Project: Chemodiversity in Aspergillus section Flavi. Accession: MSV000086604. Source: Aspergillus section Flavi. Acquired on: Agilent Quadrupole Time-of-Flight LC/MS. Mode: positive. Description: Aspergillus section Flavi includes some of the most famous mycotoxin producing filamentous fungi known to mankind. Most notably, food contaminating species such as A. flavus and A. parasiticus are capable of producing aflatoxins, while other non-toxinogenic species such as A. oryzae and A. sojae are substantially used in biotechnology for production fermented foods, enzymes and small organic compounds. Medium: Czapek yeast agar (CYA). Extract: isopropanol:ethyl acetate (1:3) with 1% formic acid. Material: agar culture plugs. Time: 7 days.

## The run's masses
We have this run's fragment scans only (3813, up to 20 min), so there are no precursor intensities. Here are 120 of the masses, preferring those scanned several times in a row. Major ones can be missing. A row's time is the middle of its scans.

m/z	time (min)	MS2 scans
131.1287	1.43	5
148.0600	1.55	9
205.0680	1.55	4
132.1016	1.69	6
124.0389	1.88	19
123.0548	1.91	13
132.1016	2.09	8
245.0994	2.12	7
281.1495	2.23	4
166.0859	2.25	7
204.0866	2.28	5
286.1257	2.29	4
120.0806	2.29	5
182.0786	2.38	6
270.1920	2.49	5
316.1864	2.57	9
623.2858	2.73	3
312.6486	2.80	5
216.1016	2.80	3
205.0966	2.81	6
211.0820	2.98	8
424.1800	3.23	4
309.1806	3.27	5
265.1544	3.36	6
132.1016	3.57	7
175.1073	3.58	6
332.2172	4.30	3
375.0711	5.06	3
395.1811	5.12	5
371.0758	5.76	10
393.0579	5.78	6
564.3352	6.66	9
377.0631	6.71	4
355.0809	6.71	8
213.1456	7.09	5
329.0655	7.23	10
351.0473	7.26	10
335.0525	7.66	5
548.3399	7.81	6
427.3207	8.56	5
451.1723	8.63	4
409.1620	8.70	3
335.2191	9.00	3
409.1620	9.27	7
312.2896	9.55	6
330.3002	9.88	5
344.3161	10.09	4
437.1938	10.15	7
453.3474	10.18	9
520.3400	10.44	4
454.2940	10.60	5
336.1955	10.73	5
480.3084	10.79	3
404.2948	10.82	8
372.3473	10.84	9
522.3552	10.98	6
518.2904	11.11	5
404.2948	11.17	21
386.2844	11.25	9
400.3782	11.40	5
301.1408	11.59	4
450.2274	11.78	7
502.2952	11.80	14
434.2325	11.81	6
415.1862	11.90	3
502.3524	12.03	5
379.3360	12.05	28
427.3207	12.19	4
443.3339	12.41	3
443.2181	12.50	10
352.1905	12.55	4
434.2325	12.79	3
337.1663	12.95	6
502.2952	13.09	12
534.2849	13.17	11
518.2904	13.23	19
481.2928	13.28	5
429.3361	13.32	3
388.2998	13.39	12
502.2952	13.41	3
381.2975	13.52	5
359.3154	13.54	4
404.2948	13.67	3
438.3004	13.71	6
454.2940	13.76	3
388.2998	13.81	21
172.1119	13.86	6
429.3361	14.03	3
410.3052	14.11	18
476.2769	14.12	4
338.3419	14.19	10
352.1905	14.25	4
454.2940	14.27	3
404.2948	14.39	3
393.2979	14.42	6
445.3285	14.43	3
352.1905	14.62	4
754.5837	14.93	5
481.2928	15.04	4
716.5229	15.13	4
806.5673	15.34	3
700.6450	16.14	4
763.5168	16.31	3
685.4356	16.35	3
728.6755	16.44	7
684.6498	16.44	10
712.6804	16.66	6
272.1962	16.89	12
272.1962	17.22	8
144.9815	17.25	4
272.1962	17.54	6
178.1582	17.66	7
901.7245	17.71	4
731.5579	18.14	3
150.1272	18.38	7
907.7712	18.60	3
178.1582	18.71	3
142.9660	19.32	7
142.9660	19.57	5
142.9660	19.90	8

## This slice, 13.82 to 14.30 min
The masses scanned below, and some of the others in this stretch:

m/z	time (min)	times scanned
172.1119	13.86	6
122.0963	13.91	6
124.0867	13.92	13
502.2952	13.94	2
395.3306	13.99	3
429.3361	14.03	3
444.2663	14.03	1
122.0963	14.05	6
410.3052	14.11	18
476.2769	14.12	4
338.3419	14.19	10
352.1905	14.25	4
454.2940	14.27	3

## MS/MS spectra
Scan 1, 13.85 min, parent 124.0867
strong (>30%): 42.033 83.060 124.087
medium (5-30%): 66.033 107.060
The ion is C6H10N3+.
Peak assignments: m/z 42.033 C2H4N+ (C4H6N2 lost); m/z 66.033 C4H4N+ (C2H6N2 lost); m/z 83.060 C4H7N2+ (C2H3N lost); m/z 107.060 C6H7N2+ (NH3 lost); m/z 124.087 C6H10N3+ (precursor)

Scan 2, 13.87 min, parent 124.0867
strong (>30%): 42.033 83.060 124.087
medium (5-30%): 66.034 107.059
The ion is C6H10N3+.
Peak assignments: m/z 42.033 C2H4N+ (C4H6N2 lost); m/z 66.034 C4H4N+ (C2H6N2 lost); m/z 83.060 C4H7N2+ (C2H3N lost); m/z 107.059 C6H7N2+ (NH3 lost); m/z 124.087 C6H10N3+ (precursor)

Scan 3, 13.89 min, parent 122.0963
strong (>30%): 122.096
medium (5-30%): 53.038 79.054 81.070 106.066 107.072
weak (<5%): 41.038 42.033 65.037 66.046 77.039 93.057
The ion is C8H12N+. Class: Pyridines and derivatives.
Peak assignments: m/z 42.033 C2H4N+ (C6H8 lost); m/z 53.038 C4H5+ (C4H7N lost); m/z 77.039 C6H5+ (C2H7N lost); m/z 79.054 C6H7+ (C2H5N lost); m/z 81.070 C6H9+ (C2H3N lost); m/z 106.066 C7H8N+ (CH4 lost); m/z 122.096 C8H12N+ (precursor)

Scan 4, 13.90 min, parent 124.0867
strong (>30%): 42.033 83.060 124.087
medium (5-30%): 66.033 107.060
The ion is C6H10N3+.
Peak assignments: m/z 42.033 C2H4N+ (C4H6N2 lost); m/z 66.033 C4H4N+ (C2H6N2 lost); m/z 83.060 C4H7N2+ (C2H3N lost); m/z 107.060 C6H7N2+ (NH3 lost); m/z 124.087 C6H10N3+ (precursor)

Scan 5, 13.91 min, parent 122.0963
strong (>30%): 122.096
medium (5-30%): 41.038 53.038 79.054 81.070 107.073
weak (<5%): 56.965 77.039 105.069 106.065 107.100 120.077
The ion is C8H12N+. Class: Pyridines and derivatives.
Peak assignments: m/z 41.038 C3H5+ (C5H7N lost); m/z 53.038 C4H5+ (C4H7N lost); m/z 77.039 C6H5+ (C2H7N lost); m/z 79.054 C6H7+ (C2H5N lost); m/z 81.070 C6H9+ (C2H3N lost); m/z 105.069 C8H9+ (NH3 lost); m/z 106.065 C7H8N+ (CH4 lost); m/z 122.096 C8H12N+ (precursor)

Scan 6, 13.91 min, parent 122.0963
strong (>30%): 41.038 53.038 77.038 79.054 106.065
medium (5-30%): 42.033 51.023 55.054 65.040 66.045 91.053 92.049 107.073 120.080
Ion C8H12N+, likely [M+H]+ of C8H11N; structure open. Class: Pyridines and derivatives.
Peak assignments: m/z 41.038 C3H5+ (C5H7N lost); m/z 42.033 C2H4N+ (C6H8 lost); m/z 51.023 C4H3+ (C4H9N lost); m/z 53.038 C4H5+ (C4H7N lost); m/z 55.054 C4H7+ (C4H5N lost); m/z 65.040 C5H5+ (C3H7N lost); m/z 77.038 C6H5+ (C2H7N lost); m/z 79.054 C6H7+ (C2H5N lost); m/z 91.053 C7H7+ (CH5N lost); m/z 92.049 C6H6N+ (C2H6 lost); m/z 106.065 C7H8N+ (CH4 lost)
Structure candidates for C8H11N [M+H]+, most likely first: 2,4,6-Trimethylpyridine, Cc1cc(C)nc(C)c1: 0.28; 2,3,6-trimethylpyridine, Cc1ccc(C)c(C)n1: 0.06; 2,3,5-Trimethylpyridine, Cc1cnc(C)c(C)c1: 0.04; other: 0.62

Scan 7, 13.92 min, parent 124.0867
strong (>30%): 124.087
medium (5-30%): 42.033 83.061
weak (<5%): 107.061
The ion is C6H10N3+.
Peak assignments: m/z 42.033 C2H4N+ (C4H6N2 lost); m/z 83.061 C4H7N2+ (C2H3N lost); m/z 107.061 C6H7N2+ (NH3 lost); m/z 124.087 C6H10N3+ (precursor)

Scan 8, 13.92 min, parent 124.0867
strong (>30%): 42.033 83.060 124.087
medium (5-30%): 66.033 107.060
The ion is C6H10N3+.
Peak assignments: m/z 42.033 C2H4N+ (C4H6N2 lost); m/z 66.033 C4H4N+ (C2H6N2 lost); m/z 83.060 C4H7N2+ (C2H3N lost); m/z 107.060 C6H7N2+ (NH3 lost); m/z 124.087 C6H10N3+ (precursor)

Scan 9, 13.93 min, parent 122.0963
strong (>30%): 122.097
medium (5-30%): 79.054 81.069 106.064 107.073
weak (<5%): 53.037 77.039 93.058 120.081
The ion is C8H12N+. Class: Pyridines and derivatives.
Peak assignments: m/z 77.039 C6H5+ (C2H7N lost); m/z 79.054 C6H7+ (C2H5N lost); m/z 81.069 C6H9+ (C2H3N lost); m/z 106.064 C7H8N+ (CH4 lost); m/z 122.097 C8H12N+ (precursor)

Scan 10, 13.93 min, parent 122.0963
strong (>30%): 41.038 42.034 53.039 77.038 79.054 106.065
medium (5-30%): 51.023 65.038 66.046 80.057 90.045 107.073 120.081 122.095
The ion is C8H12N+. Class: Pyridines and derivatives.
Peak assignments: m/z 41.038 C3H5+ (C5H7N lost); m/z 42.034 C2H4N+ (C6H8 lost); m/z 51.023 C4H3+ (C4H9N lost); m/z 53.039 C4H5+ (C4H7N lost); m/z 65.038 C5H5+ (C3H7N lost); m/z 77.038 C6H5+ (C2H7N lost); m/z 79.054 C6H7+ (C2H5N lost); m/z 106.065 C7H8N+ (CH4 lost); m/z 122.095 C8H12N+ (precursor)

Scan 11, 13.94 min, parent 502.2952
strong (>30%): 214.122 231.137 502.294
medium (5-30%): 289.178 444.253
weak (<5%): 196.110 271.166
Best ion formula, uncertain: C32H40NO4+. Class: Naphthopyrans.
Peak assignments: m/z 214.122 C14H16NO+; m/z 231.137 C15H19O2+; m/z 289.178 C18H25O3+; m/z 444.253 C29H34NO3+ (C3H6O lost); m/z 502.294 C32H40NO4+ (precursor)

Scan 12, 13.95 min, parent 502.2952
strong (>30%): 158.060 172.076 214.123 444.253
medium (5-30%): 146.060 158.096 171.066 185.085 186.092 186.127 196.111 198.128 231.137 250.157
Best ion formula, uncertain: C32H40NO4+. This scan alone may not settle the call.
Peak assignments: m/z 146.060 C9H8NO+; m/z 158.060 C10H8NO+; m/z 158.096 C11H12N+; m/z 172.076 C11H10NO+; m/z 186.092 C12H12NO+; m/z 186.127 C13H16N+; m/z 196.111 C14H14N+; m/z 198.128 C14H16N+; m/z 214.123 C14H16NO+; m/z 231.137 C15H19O2+; m/z 250.157 C18H20N+; m/z 444.253 C29H34NO3+ (C3H6O lost)

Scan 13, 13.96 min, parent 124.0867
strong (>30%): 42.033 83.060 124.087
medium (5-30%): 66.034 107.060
The ion is C6H10N3+.
Peak assignments: m/z 42.033 C2H4N+ (C4H6N2 lost); m/z 66.034 C4H4N+ (C2H6N2 lost); m/z 83.060 C4H7N2+ (C2H3N lost); m/z 107.060 C6H7N2+ (NH3 lost); m/z 124.087 C6H10N3+ (precursor)

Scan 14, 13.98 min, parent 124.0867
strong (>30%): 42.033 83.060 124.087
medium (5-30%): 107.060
The ion is C6H10N3+.
Peak assignments: m/z 42.033 C2H4N+ (C4H6N2 lost); m/z 83.060 C4H7N2+ (C2H3N lost); m/z 107.060 C6H7N2+ (NH3 lost); m/z 124.087 C6H10N3+ (precursor)

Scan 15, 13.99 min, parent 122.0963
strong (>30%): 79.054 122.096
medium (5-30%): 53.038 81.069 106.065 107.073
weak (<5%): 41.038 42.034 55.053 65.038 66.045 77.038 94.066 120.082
Ion C8H12N+, likely [M+H]+ of C8H11N; structure open. Class: Pyridines and derivatives.
Peak assignments: m/z 42.034 C2H4N+ (C6H8 lost); m/z 53.038 C4H5+ (C4H7N lost); m/z 55.053 C4H7+ (C4H5N lost); m/z 65.038 C5H5+ (C3H7N lost); m/z 77.038 C6H5+ (C2H7N lost); m/z 79.054 C6H7+ (C2H5N lost); m/z 81.069 C6H9+ (C2H3N lost); m/z 94.066 C6H8N+ (C2H4 lost); m/z 106.065 C7H8N+ (CH4 lost); m/z 122.096 C8H12N+ (precursor)
Structure candidates for C8H11N [M+H]+, most likely first: 2,4,6-Trimethylpyridine, Cc1cc(C)nc(C)c1: 0.48; 2,3,6-trimethylpyridine, Cc1ccc(C)c(C)n1: 0.06; other: 0.46

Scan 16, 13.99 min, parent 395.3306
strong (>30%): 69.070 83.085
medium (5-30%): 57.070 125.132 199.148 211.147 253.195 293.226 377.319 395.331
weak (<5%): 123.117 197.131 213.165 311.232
The ion is C28H43O+. Class: Steroids and steroid derivatives.
Peak assignments: m/z 57.070 C4H9+; m/z 69.070 C5H9+; m/z 83.085 C6H11+; m/z 123.117 C9H15+; m/z 125.132 C9H17+; m/z 197.131 C15H17+ (C13H26O lost); m/z 199.148 C15H19+ (C13H24O lost); m/z 211.147 C16H19+ (C12H24O lost); m/z 213.165 C16H21+ (C12H22O lost); m/z 253.195 C19H25+ (C9H18O lost); m/z 293.226 C22H29+ (C6H14O lost); m/z 377.319 C28H41+ (H2O lost); m/z 395.331 C28H43O+ (precursor)

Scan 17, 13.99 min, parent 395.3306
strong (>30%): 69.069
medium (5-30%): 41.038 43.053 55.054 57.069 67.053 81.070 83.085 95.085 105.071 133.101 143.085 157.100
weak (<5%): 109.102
Ion C28H43O+, likely [M+H]+ of C28H42O; structure open.
Peak assignments: m/z 41.038 C3H5+; m/z 43.053 C3H7+; m/z 55.054 C4H7+; m/z 57.069 C4H9+; m/z 67.053 C5H7+; m/z 69.069 C5H9+; m/z 81.070 C6H9+; m/z 83.085 C6H11+; m/z 95.085 C7H11+; m/z 105.071 C8H9+; m/z 109.102 C8H13+; m/z 133.101 C10H13+; m/z 143.085 C11H11+; m/z 157.100 C12H13+

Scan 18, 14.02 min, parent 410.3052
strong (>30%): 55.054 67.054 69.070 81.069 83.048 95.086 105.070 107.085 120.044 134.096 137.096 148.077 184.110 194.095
Ion C27H40NO2+, likely [M+H]+ of C27H39NO2; structure open. This scan alone may not settle the call.
Peak assignments: m/z 55.054 C4H7+; m/z 67.054 C5H7+; m/z 69.070 C5H9+; m/z 81.069 C6H9+; m/z 83.048 C5H7O+; m/z 95.086 C7H11+; m/z 105.070 C8H9+; m/z 107.085 C8H11+; m/z 120.044 C7H6NO+; m/z 134.096 C9H12N+; m/z 137.096 C9H13O+; m/z 194.095 C14H12N+

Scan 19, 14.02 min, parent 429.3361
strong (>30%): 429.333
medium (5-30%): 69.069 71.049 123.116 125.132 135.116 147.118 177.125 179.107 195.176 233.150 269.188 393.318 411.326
Ion C28H45O3+, likely [M+H]+ of C28H44O3; structure open.
Peak assignments: m/z 69.069 C5H9+; m/z 71.049 C4H7O+; m/z 123.116 C9H15+; m/z 125.132 C9H17+; m/z 135.116 C10H15+; m/z 147.118 C11H15+; m/z 179.107 C11H15O2+; m/z 269.188 C19H25O+ (C9H20O2 lost); m/z 411.326 C28H43O2+ (H2O lost); m/z 429.333 C28H45O3+ (precursor)
Structure candidates for C28H44O3 [M+H]+, most likely first: Ergosterol peroxide, CC(C)C(C)C=CC(C)C1CCC2C1(C)CCC1C23C=CC2(CC(O)CCC12C)OO3: 0.46; 3beta,5alpha-dihydroxyergosta-7,22-dien-6-one, CC(C)C(C)C=CC(C)C1CCC2C3=CC(=O)C4(O)CC(O)CCC4(C)C3CCC21C: 0.09; CC(C)C(C)C=CC(C)C1CCC(=O)C23CC(=O)C4CC(O)CCC4(C)C2CCC13C: 0.04; Gibberoketosterol c, C=C(C=CC(C)C1CCC2C3CC(=O)C4CC(O)CC(O)C4(C)C3CCC12C)C(C)C: 0.04; CC(C)C(C)C=CC(C)C1CCC2C3C4=CC5(CC(O)CCC5(C)C3CCC12C)OO4: 0.03; other: 0.34

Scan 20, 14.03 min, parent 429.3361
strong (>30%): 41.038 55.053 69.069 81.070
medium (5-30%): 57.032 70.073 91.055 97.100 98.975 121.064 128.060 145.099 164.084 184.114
Best ion formula, uncertain: C28H45O3+.
Peak assignments: m/z 41.038 C3H5+; m/z 55.053 C4H7+; m/z 57.032 C3H5O+; m/z 69.069 C5H9+; m/z 81.070 C6H9+; m/z 91.055 C7H7+; m/z 97.100 C7H13+; m/z 121.064 C8H9O+

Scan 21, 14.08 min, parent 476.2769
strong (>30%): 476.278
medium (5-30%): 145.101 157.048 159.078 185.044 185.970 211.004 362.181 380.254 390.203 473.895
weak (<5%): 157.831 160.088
Best ion formula, uncertain: C28H39NNaO4+. This ion alone may not settle the call.
Peak assignments: m/z 145.101 C11H13+; m/z 157.048 C7H9O4+; m/z 159.078 C9H12NaO+; m/z 380.254 C23H35NNaO2+ (C5H4O2 lost); m/z 476.278 C28H39NNaO4+ (precursor)

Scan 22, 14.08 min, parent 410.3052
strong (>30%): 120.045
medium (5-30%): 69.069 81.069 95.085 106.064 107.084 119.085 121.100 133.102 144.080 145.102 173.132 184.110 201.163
Best ion formula, uncertain: C27H40NO2+.
Peak assignments: m/z 69.069 C5H9+; m/z 81.069 C6H9+; m/z 95.085 C7H11+; m/z 106.064 C7H8N+; m/z 107.084 C8H11+; m/z 119.085 C9H11+; m/z 120.045 C7H6NO+; m/z 121.100 C9H13+; m/z 133.102 C10H13+; m/z 144.080 C10H10N+; m/z 145.102 C11H13+; m/z 173.132 C13H17+; m/z 184.110 C13H14N+; m/z 201.163 C15H21+

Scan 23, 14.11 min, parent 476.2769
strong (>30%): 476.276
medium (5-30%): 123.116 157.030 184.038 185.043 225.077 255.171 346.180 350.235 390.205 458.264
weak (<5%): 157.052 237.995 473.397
Best ion formula, uncertain: C28H39NNaO4+. This ion alone may not settle the call.
Peak assignments: m/z 123.116 C9H15+; m/z 184.038 C11H6NO2+; m/z 255.171 C16H24NaO+; m/z 458.264 C28H37NNaO3+ (H2O lost); m/z 476.276 C28H39NNaO4+ (precursor)

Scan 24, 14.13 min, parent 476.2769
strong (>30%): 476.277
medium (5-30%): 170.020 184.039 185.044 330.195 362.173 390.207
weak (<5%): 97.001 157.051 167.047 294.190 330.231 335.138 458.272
Best ion formula, uncertain: C26H34N7O2+.
Peak assignments: m/z 157.051 C8H5N4+; m/z 184.039 C11H6NO2+; m/z 294.190 C14H24N5O2+ (C12H10N2 lost); m/z 330.195 C22H24N3+ (C4H10N4O2 lost); m/z 362.173 C19H20N7O+ (C7H14O lost); m/z 476.277 C26H34N7O2+ (precursor)
Structure candidates for C26H33N7O2 [M+H]+, most likely first: CCN1C=CN(c2ccc(Nc3ncc4c(C)c(C(C)O)c(=O)n(C5CCCC5)c4n3)nc2)CC1 (in silico): 0.13; other: 0.87

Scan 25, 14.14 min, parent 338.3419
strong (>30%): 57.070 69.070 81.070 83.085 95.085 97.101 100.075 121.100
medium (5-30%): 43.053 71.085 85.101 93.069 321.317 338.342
Ion C22H44NO+, likely [M+H]+ of C22H43NO; structure open. Class: Fatty Acyls.
Peak assignments: m/z 43.053 C3H7+; m/z 57.070 C4H9+; m/z 69.070 C5H9+; m/z 71.085 C5H11+; m/z 81.070 C6H9+; m/z 83.085 C6H11+; m/z 85.101 C6H13+; m/z 93.069 C7H9+; m/z 95.085 C7H11+; m/z 97.101 C7H13+; m/z 100.075 C5H10NO+; m/z 121.100 C9H13+; m/z 321.317 C22H41O+ (NH3 lost); m/z 338.342 C22H44NO+ (precursor)

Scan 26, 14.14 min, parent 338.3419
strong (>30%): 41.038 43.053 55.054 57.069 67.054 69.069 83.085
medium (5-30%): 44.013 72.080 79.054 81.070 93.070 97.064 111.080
Ion C22H44NO+, likely [M+H]+ of C22H43NO; structure open. Class: Fatty Acyls.
Peak assignments: m/z 41.038 C3H5+; m/z 43.053 C3H7+; m/z 44.013 CH2NO+; m/z 55.054 C4H7+; m/z 57.069 C4H9+; m/z 67.054 C5H7+; m/z 69.069 C5H9+; m/z 72.080 C4H10N+; m/z 79.054 C6H7+; m/z 81.070 C6H9+; m/z 83.085 C6H11+; m/z 93.070 C7H9+; m/z 97.064 C6H9O+; m/z 111.080 C7H11O+

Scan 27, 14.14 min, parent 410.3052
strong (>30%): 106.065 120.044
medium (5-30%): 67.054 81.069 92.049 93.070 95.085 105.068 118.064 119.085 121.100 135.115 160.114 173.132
Ion C27H40NO2+, likely [M+H]+ of C27H39NO2; structure open. This scan alone may not settle the call.
Peak assignments: m/z 67.054 C5H7+; m/z 81.069 C6H9+; m/z 92.049 C6H6N+; m/z 93.070 C7H9+; m/z 95.085 C7H11+; m/z 106.065 C7H8N+; m/z 118.064 C8H8N+; m/z 119.085 C9H11+; m/z 120.044 C7H6NO+; m/z 121.100 C9H13+; m/z 173.132 C13H17+

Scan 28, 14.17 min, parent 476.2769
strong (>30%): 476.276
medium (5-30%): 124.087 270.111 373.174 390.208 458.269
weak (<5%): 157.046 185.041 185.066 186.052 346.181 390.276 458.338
Best ion formula, uncertain: C28H39NNaO4+. This ion alone may not settle the call.
Peak assignments: m/z 157.046 C5H10NaO4+; m/z 186.052 C9H9NNaO2+; m/z 373.174 C23H26NaO3+ (C5H13NO lost); m/z 390.276 C25H37NNaO+ (C3H2O3 lost); m/z 458.269 C28H37NNaO3+ (H2O lost); m/z 476.276 C28H39NNaO4+ (precursor)

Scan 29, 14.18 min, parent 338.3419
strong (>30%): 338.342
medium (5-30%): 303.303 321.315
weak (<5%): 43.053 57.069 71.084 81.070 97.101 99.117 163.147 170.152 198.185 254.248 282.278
Tentatively the lipid FA 22:1 amide (C22H43NO, [M+H]+).
Peak assignments: m/z 43.053 C3H7+; m/z 57.069 C4H9+; m/z 71.084 C5H11+; m/z 81.070 C6H9+; m/z 97.101 C7H13+; m/z 99.117 C7H15+; m/z 163.147 C12H19+; m/z 170.152 C10H20NO+ (C12H24 lost); m/z 198.185 C12H24NO+ (C10H20 lost); m/z 254.248 C16H32NO+ (C6H12 lost); m/z 282.278 C18H36NO+ (C4H8 lost); m/z 303.303 C22H39+ (H2O + NH3 lost); m/z 321.315 C22H41O+ (NH3 lost); m/z 338.342 C22H44NO+ (precursor)

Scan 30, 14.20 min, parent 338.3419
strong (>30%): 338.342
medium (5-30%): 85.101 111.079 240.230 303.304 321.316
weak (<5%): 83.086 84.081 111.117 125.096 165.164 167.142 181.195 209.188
Tentatively the lipid FA 22:1 amide (C22H43NO, [M+H]+).
Peak assignments: m/z 83.086 C6H11+; m/z 84.081 C5H10N+; m/z 85.101 C6H13+; m/z 111.117 C8H15+; m/z 125.096 C8H13O+; m/z 165.164 C12H21+ (C10H23NO lost); m/z 167.142 C11H19O+ (C11H25N lost); m/z 181.195 C13H25+ (C9H19NO lost); m/z 240.230 C15H30NO+ (C7H14 lost); m/z 303.304 C22H39+ (H2O + NH3 lost); m/z 321.316 C22H41O+ (NH3 lost); m/z 338.342 C22H44NO+ (precursor)

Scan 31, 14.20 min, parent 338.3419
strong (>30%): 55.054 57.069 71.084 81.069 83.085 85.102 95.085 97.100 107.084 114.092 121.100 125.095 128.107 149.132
Probably FA 22:1 amide, C22H43NO, as [M+H]+.
Peak assignments: m/z 55.054 C4H7+; m/z 57.069 C4H9+; m/z 71.084 C5H11+; m/z 81.069 C6H9+; m/z 83.085 C6H11+; m/z 85.102 C6H13+; m/z 95.085 C7H11+; m/z 97.100 C7H13+; m/z 107.084 C8H11+; m/z 114.092 C6H12NO+; m/z 121.100 C9H13+; m/z 125.095 C8H13O+; m/z 128.107 C7H14NO+; m/z 149.132 C11H17+

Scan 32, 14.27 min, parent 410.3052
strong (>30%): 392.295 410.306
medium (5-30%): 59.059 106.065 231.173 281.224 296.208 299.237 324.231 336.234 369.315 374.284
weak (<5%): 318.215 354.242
The ion is C27H40NO2+.
Peak assignments: m/z 106.065 C7H8N+; m/z 231.173 C16H23O+ (C11H17NO lost); m/z 281.224 C21H29+ (C6H11NO2 lost); m/z 299.237 C21H31O+ (C6H9NO lost); m/z 324.231 C22H30NO+ (C5H10O lost); m/z 354.242 C23H32NO2+ (C4H8 lost); m/z 374.284 C27H36N+ (2 H2O lost); m/z 392.295 C27H38NO+ (H2O lost); m/z 410.306 C27H40NO2+ (precursor)

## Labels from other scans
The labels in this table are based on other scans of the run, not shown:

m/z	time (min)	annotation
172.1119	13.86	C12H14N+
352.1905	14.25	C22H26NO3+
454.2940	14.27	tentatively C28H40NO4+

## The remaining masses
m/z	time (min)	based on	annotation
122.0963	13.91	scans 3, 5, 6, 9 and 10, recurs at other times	probably C8H11N [M+H]+ (perhaps background, or a peak's tail)
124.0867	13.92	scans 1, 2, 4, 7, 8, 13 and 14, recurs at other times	C6H10N3+ (perhaps background, or a peak's tail)
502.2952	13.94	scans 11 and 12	tentatively C32H40NO4+
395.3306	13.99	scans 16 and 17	probably C28H42O [M+H]+
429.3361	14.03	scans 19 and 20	probably C28H44O3 [M+H]+
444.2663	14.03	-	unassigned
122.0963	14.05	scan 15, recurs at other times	probably C8H11N [M+H]+ (perhaps background, or a peak's tail)
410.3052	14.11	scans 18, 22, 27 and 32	probably C27H39NO2 [M+H]+
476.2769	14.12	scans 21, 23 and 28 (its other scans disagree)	tentatively C28H39NNaO4+
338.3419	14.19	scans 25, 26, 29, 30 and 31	likely FA 22:1 amide, C22H43NO [M+H]+, usually a lab contaminant